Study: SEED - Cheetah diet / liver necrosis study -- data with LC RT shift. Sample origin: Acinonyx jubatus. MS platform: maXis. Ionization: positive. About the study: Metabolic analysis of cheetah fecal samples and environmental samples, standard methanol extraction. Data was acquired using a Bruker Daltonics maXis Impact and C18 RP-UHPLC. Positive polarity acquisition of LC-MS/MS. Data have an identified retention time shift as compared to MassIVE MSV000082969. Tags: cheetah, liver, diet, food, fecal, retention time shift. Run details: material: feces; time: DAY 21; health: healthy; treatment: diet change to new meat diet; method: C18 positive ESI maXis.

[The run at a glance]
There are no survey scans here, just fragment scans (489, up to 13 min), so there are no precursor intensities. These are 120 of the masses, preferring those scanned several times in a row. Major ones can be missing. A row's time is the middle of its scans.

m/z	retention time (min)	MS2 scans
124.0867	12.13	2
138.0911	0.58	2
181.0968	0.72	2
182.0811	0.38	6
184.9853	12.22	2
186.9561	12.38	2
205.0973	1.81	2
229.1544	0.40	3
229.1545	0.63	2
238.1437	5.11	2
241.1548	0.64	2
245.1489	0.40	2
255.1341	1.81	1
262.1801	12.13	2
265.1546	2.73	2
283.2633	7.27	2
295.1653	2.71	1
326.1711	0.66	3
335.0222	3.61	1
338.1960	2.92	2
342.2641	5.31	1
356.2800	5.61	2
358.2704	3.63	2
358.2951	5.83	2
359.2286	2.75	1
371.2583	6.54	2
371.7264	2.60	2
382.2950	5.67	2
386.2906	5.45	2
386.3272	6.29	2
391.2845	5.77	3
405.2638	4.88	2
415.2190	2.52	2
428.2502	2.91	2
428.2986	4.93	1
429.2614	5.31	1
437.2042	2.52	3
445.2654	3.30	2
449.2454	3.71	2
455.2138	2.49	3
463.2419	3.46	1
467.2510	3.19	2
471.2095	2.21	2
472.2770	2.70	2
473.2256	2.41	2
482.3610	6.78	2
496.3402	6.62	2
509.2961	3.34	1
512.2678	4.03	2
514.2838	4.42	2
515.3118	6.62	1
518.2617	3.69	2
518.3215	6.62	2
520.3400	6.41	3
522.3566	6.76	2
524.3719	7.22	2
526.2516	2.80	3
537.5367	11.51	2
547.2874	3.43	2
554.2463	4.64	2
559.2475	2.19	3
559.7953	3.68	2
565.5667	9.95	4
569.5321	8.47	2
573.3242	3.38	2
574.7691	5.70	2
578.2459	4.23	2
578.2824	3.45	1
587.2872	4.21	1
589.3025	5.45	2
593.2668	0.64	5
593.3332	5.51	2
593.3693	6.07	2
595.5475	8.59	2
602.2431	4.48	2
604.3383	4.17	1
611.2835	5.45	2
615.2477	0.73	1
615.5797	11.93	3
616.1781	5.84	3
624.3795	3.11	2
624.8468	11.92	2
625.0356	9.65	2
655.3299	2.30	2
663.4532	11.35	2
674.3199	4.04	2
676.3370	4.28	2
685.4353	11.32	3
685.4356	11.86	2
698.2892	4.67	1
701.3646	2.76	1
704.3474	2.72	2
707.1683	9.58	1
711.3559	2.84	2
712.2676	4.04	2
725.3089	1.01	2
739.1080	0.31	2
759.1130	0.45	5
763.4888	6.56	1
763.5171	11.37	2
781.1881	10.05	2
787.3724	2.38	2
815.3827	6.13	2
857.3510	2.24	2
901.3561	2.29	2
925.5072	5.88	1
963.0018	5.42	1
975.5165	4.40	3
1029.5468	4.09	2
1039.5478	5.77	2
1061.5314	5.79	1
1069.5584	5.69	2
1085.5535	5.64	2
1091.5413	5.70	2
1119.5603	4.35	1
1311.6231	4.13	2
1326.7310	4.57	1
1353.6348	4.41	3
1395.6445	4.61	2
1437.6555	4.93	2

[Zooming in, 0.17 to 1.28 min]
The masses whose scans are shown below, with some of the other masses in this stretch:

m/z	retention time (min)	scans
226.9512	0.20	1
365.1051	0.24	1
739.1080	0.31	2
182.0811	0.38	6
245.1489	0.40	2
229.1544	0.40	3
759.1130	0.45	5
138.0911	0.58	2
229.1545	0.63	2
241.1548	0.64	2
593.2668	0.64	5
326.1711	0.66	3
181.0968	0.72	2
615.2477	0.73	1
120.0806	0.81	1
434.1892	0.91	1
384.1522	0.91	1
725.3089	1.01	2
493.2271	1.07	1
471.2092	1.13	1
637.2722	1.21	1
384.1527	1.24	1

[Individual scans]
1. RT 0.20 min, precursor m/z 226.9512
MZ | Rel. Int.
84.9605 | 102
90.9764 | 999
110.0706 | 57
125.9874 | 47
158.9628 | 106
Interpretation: Reads as salt cluster ion. Confidence 0.80.

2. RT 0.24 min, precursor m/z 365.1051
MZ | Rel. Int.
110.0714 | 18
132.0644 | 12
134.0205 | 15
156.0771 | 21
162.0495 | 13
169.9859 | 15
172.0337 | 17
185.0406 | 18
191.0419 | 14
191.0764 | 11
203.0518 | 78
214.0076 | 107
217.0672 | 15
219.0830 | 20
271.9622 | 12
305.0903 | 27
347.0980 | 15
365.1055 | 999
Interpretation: Best ion formula, uncertain: C12H22NaO11+. Confidence 0.73. Likely class: Organooxygen compounds.
Peaks:
m/z 365.1055 precursor
m/z 219.0830 C7H16NaO6+
m/z 217.0672 C7H14NaO6+
m/z 203.0518 C6H12NaO6+

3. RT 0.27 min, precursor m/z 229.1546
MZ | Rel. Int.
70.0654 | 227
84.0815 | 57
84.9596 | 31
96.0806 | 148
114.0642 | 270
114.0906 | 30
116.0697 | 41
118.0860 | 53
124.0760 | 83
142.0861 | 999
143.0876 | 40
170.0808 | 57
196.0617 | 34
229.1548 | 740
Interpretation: Tentatively Tmap, CC(C(=O)N1CCCC1C(=O)[O-])[N+](C)(C)C (C11H21N2O3, [M]+). Confidence 0.65. Likely class: Carboxylic acids and derivatives. A better scan would help confirm this.
Peaks:
m/z 229.1548 precursor
m/z 170.0808 C8H12NO3+
m/z 142.0861 C7H12NO2+
m/z 124.0760 C7H10NO+
m/z 118.0860 C5H12NO2+
m/z 96.0806 C6H10N+
m/z 84.0815 C5H10N+
m/z 70.0654 C4H8N+
Ranked candidates for C11H20N2O3 [M]+:
0.65 Tmap, CC(C(=O)N1CCCC1C(=O)[O-])[N+](C)(C)C
0.35 something else

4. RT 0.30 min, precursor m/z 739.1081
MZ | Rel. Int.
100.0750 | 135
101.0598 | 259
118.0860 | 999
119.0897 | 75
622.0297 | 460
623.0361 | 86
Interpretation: Fragments with one fitting formula: 118.0860 C5H12NO2+, 101.0598 C5H9O2+.

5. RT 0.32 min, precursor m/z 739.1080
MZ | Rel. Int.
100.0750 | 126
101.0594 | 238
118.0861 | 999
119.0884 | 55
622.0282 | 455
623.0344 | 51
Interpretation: Fragments with one fitting formula: 118.0861 C5H12NO2+, 101.0594 C5H9O2+.

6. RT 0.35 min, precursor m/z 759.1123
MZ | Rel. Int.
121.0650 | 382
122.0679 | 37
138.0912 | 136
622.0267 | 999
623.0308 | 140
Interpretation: Fragments with one fitting formula: 138.0912 C8H12NO+, 121.0650 C8H9O+.

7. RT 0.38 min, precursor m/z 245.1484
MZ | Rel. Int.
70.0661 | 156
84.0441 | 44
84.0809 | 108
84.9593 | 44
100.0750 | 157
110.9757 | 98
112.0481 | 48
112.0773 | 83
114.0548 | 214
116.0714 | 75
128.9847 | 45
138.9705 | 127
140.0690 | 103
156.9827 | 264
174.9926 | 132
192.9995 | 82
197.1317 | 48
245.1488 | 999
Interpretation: Fragments with one fitting formula: 114.0548 C5H8NO2+, 84.0809 C5H10N+, 84.0441 C4H6NO+. Often a marker: 84.0809 (lysine or pipecolate immonium), 84.0441 (glutamate or glutamine fragment); isomers are possible.

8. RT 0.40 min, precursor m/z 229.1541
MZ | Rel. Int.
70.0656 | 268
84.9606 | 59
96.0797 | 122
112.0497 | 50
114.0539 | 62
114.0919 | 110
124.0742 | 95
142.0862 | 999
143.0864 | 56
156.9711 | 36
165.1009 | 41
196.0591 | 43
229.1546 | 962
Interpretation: Best ion formula, uncertain: C11H21N2O3+. A better scan would help confirm this. Confidence 0.87.
Peaks:
m/z 229.1546 precursor
m/z 142.0862 C7H12NO2+
m/z 114.0919 C6H12NO+
m/z 114.0539 C5H8NO2+
m/z 96.0797 C6H10N+
m/z 70.0656 C4H8N+

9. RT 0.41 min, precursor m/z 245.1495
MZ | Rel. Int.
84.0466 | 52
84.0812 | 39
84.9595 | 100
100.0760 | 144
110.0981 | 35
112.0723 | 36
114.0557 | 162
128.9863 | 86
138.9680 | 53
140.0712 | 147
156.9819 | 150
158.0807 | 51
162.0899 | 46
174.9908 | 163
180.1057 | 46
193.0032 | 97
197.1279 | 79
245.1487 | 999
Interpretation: Composition C11H21N2O4+; not identified further. A better scan would help confirm this.

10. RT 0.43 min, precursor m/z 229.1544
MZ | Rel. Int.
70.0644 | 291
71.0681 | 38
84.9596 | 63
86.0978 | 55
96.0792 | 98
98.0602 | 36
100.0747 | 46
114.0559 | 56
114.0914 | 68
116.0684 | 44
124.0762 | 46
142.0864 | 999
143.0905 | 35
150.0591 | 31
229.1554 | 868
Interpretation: Tentatively Tmap, CC(C(=O)N1CCCC1C(=O)[O-])[N+](C)(C)C (C11H21N2O3, [M]+). Confidence 0.66.
Peaks:
m/z 229.1554 precursor
m/z 142.0864 C7H12NO2+
m/z 124.0762 C7H10NO+
m/z 114.0914 C6H12NO+
m/z 100.0747 C5H10NO+
m/z 70.0644 C4H8N+
Ranked candidates:
0.66 Tmap, CC(C(=O)N1CCCC1C(=O)[O-])[N+](C)(C)C as [M]+
0.03 C[N+](C)(C)CCC(=O)N1CCCC1C(=O)O as [M]+ (in silico)
0.31 something else

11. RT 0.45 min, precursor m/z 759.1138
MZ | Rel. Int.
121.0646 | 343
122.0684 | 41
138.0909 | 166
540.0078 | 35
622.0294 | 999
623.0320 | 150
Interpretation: Fragments with one fitting formula: 138.0909 C8H12NO+, 121.0646 C8H9O+.

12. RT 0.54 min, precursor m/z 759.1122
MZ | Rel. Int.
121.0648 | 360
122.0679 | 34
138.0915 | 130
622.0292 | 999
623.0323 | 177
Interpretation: Fragments with one fitting formula: 138.0915 C8H12NO+, 121.0648 C8H9O+.

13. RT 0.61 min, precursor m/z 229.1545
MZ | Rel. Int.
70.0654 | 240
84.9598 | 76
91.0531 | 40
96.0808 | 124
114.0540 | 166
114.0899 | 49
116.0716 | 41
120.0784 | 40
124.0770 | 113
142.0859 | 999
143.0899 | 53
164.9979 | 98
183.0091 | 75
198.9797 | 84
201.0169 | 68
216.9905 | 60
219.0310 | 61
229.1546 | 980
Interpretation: Composition C11H21N2O3+; not identified further. A better scan would help confirm this. Confidence 0.96.
Peaks:
m/z 229.1546 precursor
m/z 142.0859 C7H12NO2+
m/z 114.0540 C5H8NO2+
m/z 96.0808 C6H10N+
m/z 70.0654 C4H8N+
Ranked candidates for C11H20N2O3 [M]+:
0.25 Tmap, CC(C(=O)N1CCCC1C(=O)[O-])[N+](C)(C)C
0.75 something else

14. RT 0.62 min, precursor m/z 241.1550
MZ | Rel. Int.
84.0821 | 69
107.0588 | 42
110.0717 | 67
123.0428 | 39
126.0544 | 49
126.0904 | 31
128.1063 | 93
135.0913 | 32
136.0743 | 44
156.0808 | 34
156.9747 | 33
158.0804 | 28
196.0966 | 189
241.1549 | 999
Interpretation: Best ion formula, uncertain: C12H21N2O3+. Confidence 0.66.
Peaks:
m/z 241.1549 precursor
m/z 196.0966 C10H14NO3+
m/z 158.0804 C7H12NO3+
m/z 156.0808 C11H10N+
m/z 135.0913 C8H11N2+
m/z 128.1063 C7H14NO+
m/z 126.0904 C7H12NO+
m/z 126.0544 C6H8NO2+

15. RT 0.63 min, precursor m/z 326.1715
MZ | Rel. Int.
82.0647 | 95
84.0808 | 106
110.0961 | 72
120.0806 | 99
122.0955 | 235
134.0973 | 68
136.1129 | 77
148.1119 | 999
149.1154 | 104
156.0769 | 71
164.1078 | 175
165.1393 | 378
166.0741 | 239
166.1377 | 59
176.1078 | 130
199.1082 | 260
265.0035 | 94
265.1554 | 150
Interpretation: Fragments with one fitting formula: 156.0769 C6H10N3O2+, 148.1119 C10H14N+, 120.0806 C8H10N+, 110.0961 C7H12N+, 84.0808 C5H10N+, 82.0647 C5H8N+.

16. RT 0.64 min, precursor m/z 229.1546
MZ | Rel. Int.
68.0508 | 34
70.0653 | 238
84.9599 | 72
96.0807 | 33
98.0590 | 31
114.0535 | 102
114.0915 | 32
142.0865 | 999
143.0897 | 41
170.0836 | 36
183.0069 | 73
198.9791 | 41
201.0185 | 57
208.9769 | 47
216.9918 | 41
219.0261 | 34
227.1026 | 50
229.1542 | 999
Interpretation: Composition C11H21N2O3+; not identified further. A better scan would help confirm this. Confidence 0.96.
Peaks:
m/z 229.1542 precursor
m/z 142.0865 C7H12NO2+
m/z 70.0653 C4H8N+
Ranked candidates for C11H20N2O3 [M]+:
0.25 Tmap, CC(C(=O)N1CCCC1C(=O)[O-])[N+](C)(C)C
0.75 something else

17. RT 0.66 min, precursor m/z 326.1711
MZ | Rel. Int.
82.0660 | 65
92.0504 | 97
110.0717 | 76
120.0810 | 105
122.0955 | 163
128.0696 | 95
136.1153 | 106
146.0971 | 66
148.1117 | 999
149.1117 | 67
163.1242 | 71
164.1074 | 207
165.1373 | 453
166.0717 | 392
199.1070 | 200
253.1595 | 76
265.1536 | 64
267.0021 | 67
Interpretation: Best ion formula, uncertain: C15H24N3O5+. This ion alone may not settle the call. Confidence 0.56.
Peaks:
m/z 265.1536 C14H21N2O3+
m/z 199.1070 C9H15N2O3+
m/z 166.0717 C5H12NO5+
m/z 164.1074 C10H14NO+
m/z 148.1117 C10H14N+
m/z 146.0971 C10H12N+
m/z 128.0696 C6H10NO2+
m/z 122.0955 C8H12N+
m/z 120.0810 C8H10N+
m/z 110.0717 C5H8N3+

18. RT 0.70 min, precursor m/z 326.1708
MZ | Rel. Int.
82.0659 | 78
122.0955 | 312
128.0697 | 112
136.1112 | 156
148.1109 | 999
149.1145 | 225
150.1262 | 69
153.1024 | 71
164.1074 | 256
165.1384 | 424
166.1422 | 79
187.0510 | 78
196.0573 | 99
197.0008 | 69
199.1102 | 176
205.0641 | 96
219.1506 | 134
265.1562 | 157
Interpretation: Fragments with one fitting formula: 165.1384 C10H17N2+, 153.1024 C8H13N2O+.

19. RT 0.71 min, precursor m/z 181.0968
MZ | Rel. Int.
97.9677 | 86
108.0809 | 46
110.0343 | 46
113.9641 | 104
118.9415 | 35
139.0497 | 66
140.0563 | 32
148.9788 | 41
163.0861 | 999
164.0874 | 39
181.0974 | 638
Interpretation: Best ion formula, uncertain: C9H13N2O2+. This spectrum alone may not be enough to confirm it. Confidence 0.64.
Peaks:
m/z 181.0974 precursor
m/z 163.0861 C9H11N2O+
m/z 139.0497 C6H7N2O2+
m/z 108.0809 C7H10N+

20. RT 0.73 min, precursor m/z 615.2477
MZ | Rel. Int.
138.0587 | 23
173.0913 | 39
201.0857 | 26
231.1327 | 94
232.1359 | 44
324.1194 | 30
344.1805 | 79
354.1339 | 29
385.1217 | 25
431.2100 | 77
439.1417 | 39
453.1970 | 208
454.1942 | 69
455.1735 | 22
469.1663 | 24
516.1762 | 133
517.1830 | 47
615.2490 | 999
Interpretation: Best ion formula, uncertain: C24H40N4NaO13+. Confidence 0.54.
Peaks:
m/z 615.2490 precursor
m/z 431.2100 C16H32N4NaO8+
m/z 385.1217 C14H22N2NaO9+
m/z 344.1805 C15H26N3O6+
m/z 231.1327 C10H19N2O4+
m/z 173.0913 C7H13N2O3+

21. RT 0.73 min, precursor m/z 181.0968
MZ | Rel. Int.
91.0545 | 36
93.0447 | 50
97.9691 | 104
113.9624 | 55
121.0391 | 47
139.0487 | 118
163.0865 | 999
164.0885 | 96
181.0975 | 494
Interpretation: Best ion formula, uncertain: C9H13N2O2+. Possibly formed in the source. Confidence 0.54.
Peaks:
m/z 181.0975 precursor
m/z 163.0865 C9H11N2O+
m/z 121.0391 C6H5N2O+
m/z 93.0447 C5H5N2+

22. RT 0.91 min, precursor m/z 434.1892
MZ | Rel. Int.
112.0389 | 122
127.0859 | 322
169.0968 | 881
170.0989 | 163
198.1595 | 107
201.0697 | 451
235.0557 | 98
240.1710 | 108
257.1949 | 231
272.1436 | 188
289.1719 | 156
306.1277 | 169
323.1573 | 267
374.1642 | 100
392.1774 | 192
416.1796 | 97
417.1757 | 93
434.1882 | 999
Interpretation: Ion C17H32N5O4S2+, likely [M+H]+ of C17H31N5O4S2; structure open. A better scan would help confirm this. Confidence 0.77.
Peaks:
m/z 434.1882 precursor
m/z 392.1774 C15H30N5O3S2+
m/z 323.1573 C12H27N4O2S2+
m/z 306.1277 C15H20N3O2S+
m/z 240.1710 C12H22N3O2+
m/z 198.1595 C10H20N3O+
m/z 169.0968 C8H13N2O2+
m/z 127.0859 C6H11N2O+
m/z 112.0389 C5H6NO2+

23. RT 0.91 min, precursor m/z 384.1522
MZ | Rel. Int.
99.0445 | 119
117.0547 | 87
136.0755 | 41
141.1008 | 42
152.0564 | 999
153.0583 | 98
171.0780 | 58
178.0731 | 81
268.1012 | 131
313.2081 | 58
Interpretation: Best ion formula, uncertain: C15H22N5O7+. Confidence 0.66. Likely class: Purine nucleosides.
Peaks:
m/z 152.0564 C5H6N5O+
m/z 136.0755 C8H10NO+
m/z 117.0547 C5H9O3+
m/z 99.0445 C5H7O2+
Ranked candidates for C15H21N5O7 [M+H]+:
0.14 Nc1nc2c(ncn2C2CC(O)C(CO)O2)c(=O)n1C1CC(O)C(CO)O1 (in silico)
0.86 something else

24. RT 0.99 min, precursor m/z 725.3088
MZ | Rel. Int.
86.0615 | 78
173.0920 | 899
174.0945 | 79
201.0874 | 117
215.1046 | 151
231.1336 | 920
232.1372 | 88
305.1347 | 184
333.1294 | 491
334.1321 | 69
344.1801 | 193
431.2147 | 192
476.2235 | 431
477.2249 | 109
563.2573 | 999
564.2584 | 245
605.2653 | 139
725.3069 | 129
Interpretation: Best ion formula, uncertain: C29H49N4O17+. Confidence 0.71.
Peaks:
m/z 725.3069 precursor
m/z 476.2235 C20H34N3O10+
m/z 431.2147 C20H33NO9+•
m/z 344.1801 C15H26N3O6+
m/z 333.1294 C13H21N2O8+
m/z 305.1347 C12H21N2O7+
m/z 231.1336 C10H19N2O4+
m/z 215.1046 C12H13N3O+•
m/z 201.0874 C8H13N2O4+
m/z 173.0920 C7H13N2O3+

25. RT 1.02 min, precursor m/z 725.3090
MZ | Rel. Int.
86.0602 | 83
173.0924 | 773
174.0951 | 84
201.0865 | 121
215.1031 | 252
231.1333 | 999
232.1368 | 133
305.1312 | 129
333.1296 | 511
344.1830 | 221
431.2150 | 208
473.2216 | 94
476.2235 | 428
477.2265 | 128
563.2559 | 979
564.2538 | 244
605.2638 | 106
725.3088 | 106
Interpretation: Best ion formula, uncertain: C29H49N4O17+. Confidence 0.71.
Peaks:
m/z 725.3088 precursor
m/z 564.2538 C27H38N3O10+
m/z 563.2559 C23H39N4O12+
m/z 476.2235 C20H34N3O10+
m/z 473.2216 C19H37O13+
m/z 431.2150 C20H33NO9+•
m/z 333.1296 C13H21N2O8+
m/z 305.1312 C24H17+
m/z 231.1333 C10H19N2O4+
m/z 215.1031 C9H15N2O4+
m/z 201.0865 C8H13N2O4+
m/z 173.0924 C7H13N2O3+
m/z 86.0602 C4H8NO+

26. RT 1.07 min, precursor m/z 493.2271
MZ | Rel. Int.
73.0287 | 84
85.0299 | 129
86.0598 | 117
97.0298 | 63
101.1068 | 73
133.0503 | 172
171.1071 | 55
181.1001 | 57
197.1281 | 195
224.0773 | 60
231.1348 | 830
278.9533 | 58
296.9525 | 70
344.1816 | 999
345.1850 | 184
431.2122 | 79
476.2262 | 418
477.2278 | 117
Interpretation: Fragments with one fitting formula: 133.0503 C6H5N4+, 101.1068 C5H13N2+, 86.0598 C4H8NO+, 73.0287 C3H5O2+.

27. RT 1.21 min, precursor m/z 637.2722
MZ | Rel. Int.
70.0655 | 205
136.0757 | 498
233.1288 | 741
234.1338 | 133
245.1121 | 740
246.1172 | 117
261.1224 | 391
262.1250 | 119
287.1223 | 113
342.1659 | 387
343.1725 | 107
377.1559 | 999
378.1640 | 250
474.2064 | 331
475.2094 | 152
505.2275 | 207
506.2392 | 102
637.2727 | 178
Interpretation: Ion C29H41N4O12+, likely [M+H]+ of C29H40N4O12; structure open. Confidence 0.74. Likely class: Carboxylic acids and derivatives.
Peaks:
m/z 637.2727 precursor
m/z 506.2392 C26H36NO9+
m/z 474.2064 C20H32N3O10+
m/z 378.1640 C15H26N2O9+•
m/z 377.1559 C15H25N2O9+
m/z 343.1725 C15H25N3O6+•
m/z 342.1659 C15H24N3O6+
m/z 261.1224 C14H17N2O3+
m/z 245.1121 C10H17N2O5+
m/z 233.1288 C13H17N2O2+
m/z 136.0757 C8H10NO+
m/z 70.0655 C4H8N+

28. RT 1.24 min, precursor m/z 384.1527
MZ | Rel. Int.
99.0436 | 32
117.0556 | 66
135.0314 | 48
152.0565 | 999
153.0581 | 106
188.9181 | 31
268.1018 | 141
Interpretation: Best ion formula, uncertain: C15H22N5O7+. Confidence 0.66. Likely class: Purine nucleosides.
Peaks:
m/z 152.0565 C5H6N5O+
Ranked candidates for C15H21N5O7 [M+H]+:
0.14 Nc1nc2c(ncn2C2CC(O)C(CO)O2)c(=O)n1C1CC(O)C(CO)O1 (in silico)
0.86 something else

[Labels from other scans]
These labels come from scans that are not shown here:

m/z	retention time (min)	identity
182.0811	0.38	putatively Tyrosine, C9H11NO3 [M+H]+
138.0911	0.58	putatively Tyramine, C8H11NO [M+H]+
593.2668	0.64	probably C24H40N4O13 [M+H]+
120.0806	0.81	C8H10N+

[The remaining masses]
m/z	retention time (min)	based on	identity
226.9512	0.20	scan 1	probably a salt cluster ion
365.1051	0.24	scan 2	tentatively C12H22NaO11+
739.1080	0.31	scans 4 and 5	unknown
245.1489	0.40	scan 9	probably C11H21N2O4+
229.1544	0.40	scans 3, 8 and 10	tentatively Tmap, C11H21N2O3 [M]+
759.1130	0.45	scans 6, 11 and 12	unknown
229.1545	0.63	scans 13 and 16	probably C11H21N2O3+
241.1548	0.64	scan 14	tentatively C12H21N2O3+
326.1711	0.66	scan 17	tentatively C15H24N3O5+
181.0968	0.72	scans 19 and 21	tentatively C9H13N2O2+
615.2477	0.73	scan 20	tentatively C24H40N4NaO13+
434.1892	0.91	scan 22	probably C17H31N5O4S2 [M+H]+
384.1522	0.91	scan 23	tentatively C15H22N5O7+
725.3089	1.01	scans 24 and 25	tentatively C29H49N4O17+
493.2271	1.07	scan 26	unknown
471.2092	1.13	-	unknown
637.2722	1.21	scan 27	probably C29H40N4O12 [M+H]+
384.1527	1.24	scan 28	tentatively C15H22N5O7+